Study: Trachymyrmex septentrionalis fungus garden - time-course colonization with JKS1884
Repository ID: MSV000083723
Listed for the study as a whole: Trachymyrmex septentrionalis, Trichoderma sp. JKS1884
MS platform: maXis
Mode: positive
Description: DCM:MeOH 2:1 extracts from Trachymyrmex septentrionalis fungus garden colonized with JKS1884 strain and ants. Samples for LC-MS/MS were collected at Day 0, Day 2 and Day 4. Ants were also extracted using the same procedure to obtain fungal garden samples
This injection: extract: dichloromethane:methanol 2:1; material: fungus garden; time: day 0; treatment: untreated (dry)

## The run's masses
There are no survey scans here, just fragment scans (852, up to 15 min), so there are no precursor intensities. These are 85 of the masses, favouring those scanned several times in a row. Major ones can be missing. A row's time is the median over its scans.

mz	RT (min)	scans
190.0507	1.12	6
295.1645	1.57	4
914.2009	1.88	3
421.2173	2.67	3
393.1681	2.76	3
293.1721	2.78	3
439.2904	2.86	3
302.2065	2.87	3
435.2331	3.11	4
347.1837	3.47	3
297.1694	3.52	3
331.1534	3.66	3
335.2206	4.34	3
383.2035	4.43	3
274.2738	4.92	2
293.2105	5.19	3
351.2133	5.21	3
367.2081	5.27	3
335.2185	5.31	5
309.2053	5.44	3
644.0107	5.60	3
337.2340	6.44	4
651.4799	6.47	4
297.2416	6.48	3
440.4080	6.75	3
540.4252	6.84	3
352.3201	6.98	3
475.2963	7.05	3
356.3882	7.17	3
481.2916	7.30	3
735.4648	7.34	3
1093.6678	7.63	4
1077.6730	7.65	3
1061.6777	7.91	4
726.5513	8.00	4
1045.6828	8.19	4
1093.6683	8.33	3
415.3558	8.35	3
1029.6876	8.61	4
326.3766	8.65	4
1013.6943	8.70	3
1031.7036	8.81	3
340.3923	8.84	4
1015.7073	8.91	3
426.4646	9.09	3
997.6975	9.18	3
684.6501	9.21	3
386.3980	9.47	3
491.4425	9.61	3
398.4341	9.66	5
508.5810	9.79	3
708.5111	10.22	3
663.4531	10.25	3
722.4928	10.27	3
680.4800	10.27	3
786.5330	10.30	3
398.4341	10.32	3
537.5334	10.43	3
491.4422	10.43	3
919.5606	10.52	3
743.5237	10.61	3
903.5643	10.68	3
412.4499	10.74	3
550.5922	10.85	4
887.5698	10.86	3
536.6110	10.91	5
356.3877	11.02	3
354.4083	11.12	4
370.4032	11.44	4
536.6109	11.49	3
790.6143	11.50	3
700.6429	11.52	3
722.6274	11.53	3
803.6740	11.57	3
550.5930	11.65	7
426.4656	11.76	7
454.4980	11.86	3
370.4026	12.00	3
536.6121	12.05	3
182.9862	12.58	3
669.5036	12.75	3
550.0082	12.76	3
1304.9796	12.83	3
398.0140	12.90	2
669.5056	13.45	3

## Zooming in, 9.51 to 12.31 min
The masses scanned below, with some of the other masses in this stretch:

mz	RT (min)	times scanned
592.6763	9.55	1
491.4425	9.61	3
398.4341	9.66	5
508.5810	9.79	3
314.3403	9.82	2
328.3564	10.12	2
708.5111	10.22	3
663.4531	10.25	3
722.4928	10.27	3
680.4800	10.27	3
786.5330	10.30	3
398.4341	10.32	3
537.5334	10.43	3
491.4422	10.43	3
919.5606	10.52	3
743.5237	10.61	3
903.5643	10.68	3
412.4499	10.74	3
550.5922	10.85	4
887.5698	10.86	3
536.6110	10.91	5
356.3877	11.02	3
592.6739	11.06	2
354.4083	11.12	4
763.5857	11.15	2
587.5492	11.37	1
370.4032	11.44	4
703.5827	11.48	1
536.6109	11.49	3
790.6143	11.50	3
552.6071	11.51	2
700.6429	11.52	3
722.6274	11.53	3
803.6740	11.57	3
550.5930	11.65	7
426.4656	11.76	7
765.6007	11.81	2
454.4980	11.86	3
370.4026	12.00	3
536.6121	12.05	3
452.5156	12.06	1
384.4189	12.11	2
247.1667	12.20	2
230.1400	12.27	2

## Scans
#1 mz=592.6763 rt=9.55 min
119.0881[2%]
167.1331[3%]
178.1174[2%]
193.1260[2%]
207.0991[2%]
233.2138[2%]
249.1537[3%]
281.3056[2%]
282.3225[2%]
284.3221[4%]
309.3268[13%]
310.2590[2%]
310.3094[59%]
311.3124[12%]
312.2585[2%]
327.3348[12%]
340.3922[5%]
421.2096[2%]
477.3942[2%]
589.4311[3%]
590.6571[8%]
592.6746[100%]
Ion formula probably C41H86N+.

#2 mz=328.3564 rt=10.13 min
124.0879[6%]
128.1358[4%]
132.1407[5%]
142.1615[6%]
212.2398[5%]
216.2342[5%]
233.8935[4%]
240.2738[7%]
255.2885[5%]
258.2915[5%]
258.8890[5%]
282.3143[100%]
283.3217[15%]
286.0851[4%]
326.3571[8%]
Ion formula probably C21H46NO+. A better scan would help confirm this.

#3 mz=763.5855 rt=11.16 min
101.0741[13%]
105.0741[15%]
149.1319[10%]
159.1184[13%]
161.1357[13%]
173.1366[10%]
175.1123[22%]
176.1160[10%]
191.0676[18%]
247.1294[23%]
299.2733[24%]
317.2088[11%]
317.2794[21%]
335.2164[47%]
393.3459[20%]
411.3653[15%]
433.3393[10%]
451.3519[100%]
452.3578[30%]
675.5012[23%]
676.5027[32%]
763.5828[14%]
Small ions: 159.1184 C12H15+. Formula: undetermined. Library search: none.

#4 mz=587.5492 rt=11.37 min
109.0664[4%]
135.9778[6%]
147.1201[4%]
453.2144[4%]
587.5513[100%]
Ion formula probably C36H72N2NaO2+. Another ion of the same compound would help confirm this.

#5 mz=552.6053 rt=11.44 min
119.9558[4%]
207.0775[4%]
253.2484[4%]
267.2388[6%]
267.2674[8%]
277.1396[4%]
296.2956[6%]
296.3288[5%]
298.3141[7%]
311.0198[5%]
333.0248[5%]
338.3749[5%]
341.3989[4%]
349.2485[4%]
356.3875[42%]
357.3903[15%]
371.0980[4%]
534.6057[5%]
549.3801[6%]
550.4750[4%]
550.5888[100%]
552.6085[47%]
The ion is C37H78NO+. A better scan would help confirm this.

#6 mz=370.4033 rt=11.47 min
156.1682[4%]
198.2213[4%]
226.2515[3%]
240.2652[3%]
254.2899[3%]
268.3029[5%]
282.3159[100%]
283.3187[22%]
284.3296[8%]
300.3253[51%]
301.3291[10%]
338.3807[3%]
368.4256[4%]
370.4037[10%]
Ion formula probably C24H52NO+. A better scan would help confirm this.
Peak assignments:
  370.4037 C24H52NO+ (precursor)
  282.3159 C19H40N+ loss of C5H12O
  268.3029 C18H38N+

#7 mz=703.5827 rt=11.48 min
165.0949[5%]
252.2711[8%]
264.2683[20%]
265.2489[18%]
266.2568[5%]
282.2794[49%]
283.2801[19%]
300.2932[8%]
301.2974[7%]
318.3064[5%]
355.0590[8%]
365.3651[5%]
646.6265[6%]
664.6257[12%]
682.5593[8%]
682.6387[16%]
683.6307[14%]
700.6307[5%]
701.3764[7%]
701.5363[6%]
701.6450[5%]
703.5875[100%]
Tentatively the lipid HexCer 33:1;O2 (C39H75NO8, [M+NH4]+).

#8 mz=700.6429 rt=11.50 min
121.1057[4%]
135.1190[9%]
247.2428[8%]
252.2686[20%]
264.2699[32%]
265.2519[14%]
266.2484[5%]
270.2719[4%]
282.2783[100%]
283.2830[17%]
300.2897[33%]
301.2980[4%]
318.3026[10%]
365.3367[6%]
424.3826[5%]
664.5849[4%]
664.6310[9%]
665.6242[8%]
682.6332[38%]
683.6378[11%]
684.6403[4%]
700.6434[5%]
The ion is C42H86NO6+. A better scan would help confirm this.

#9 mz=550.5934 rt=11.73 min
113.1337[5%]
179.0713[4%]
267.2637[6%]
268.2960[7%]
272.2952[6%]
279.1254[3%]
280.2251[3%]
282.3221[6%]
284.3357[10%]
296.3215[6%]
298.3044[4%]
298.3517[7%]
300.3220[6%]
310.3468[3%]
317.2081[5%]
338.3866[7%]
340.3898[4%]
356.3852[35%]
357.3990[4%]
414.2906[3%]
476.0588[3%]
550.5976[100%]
Ion formula probably C37H76NO+. A better scan would help confirm this.

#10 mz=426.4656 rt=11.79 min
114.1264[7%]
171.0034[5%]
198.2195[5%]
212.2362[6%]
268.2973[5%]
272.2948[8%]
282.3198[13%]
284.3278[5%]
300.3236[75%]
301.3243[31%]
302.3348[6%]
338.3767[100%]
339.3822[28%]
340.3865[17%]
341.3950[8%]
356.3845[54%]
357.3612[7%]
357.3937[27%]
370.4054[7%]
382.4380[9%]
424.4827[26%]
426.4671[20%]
Ion formula probably C28H60NO+. A better scan would help confirm this.

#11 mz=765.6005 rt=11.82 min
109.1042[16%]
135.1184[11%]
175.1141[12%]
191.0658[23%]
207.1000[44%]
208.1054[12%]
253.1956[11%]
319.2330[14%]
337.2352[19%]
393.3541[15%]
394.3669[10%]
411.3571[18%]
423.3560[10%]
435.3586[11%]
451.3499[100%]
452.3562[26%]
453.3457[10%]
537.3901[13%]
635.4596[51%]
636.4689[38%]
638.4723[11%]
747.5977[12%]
Mass differences fit H2O to 747.5977. Small ions: 135.1184 C10H15+. Formula: undetermined. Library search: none.

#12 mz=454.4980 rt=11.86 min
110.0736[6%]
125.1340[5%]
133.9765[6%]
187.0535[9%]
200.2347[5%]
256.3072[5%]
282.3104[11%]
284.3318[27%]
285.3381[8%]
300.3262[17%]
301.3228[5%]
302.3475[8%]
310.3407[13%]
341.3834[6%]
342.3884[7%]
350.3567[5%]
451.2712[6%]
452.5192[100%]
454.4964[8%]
Ion formula probably C30H64NO+. A better scan would help confirm this. Much of the strong signal is not assigned to this ion.

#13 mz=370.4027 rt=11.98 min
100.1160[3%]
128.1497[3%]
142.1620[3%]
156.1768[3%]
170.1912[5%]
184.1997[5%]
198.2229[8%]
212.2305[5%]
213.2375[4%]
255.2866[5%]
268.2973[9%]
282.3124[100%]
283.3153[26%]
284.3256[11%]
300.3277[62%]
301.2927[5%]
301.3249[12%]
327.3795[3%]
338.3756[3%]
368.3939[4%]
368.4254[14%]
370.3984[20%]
Ion formula probably C24H52NO+. A better scan would help confirm this. Much of the strong signal is not assigned to this ion.

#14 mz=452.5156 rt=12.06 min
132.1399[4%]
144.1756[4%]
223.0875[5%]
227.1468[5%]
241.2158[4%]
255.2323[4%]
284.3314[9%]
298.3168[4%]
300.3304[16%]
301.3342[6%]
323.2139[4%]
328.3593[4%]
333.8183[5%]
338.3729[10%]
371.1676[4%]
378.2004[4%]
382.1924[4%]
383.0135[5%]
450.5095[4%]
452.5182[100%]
Ion formula probably C31H66N+. A better scan would help confirm this.

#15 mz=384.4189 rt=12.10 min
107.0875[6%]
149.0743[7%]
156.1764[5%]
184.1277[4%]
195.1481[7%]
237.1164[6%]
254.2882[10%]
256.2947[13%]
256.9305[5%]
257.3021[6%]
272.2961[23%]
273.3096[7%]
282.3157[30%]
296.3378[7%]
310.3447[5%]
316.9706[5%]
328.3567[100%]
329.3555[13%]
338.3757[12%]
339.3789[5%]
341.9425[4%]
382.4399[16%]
The ion is C25H54NO+. A better scan would help confirm this.

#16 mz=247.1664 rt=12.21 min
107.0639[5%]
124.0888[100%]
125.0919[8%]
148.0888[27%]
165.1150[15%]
Ion formula probably C12H19N6+. Another ion of the same compound would help confirm this. Much of the strong signal is not assigned to this ion.

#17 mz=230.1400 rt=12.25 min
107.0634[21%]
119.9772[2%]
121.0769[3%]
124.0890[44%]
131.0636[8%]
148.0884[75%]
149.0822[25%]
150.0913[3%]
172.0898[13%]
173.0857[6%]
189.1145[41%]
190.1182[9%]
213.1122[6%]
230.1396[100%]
The ion is C12H16N5+. Class: Diazines. A better scan would help confirm this.
Peak assignments:
  230.1396 C12H16N5+ (precursor)
  189.1145 C10H13N4+ loss of C2H3N
  149.0822 C7H9N4+ loss of C5H7N
  148.0884 C8H10N3+ loss of C4H6N2

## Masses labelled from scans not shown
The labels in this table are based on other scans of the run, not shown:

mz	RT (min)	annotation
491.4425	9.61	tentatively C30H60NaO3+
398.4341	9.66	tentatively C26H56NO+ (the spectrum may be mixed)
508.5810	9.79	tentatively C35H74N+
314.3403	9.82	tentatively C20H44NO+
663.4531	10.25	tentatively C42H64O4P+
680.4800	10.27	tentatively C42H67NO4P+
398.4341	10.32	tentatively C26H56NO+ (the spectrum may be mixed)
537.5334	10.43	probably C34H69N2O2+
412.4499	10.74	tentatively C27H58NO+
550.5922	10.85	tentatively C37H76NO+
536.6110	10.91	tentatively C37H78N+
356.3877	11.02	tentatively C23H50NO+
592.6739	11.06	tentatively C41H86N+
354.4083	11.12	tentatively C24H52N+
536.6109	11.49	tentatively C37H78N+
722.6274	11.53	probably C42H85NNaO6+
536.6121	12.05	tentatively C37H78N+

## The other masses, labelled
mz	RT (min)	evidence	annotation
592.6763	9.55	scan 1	tentatively C41H86N+
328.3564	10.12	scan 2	tentatively C21H46NO+
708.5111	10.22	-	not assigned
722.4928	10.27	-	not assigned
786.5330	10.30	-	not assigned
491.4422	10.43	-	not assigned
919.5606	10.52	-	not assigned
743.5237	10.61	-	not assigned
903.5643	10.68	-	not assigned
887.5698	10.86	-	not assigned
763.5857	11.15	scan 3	not assigned
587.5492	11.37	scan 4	tentatively C36H72N2NaO2+
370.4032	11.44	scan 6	tentatively C24H52NO+
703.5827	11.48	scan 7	tentatively HexCer 33:1;O2, C39H75NO8 [M+NH4]+
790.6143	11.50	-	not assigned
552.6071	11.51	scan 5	probably C37H78NO+
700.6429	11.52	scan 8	probably C42H86NO6+
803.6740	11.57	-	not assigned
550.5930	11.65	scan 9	tentatively C37H76NO+
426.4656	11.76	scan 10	tentatively C28H60NO+
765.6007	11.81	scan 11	not assigned
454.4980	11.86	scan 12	tentatively C30H64NO+ (the spectrum may be mixed)
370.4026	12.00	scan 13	tentatively C24H52NO+ (the spectrum may be mixed)
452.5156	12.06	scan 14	tentatively C31H66N+
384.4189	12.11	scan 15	probably C25H54NO+
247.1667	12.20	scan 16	tentatively C12H19N6+ (the spectrum may be mixed)
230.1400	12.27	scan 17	probably C12H16N5+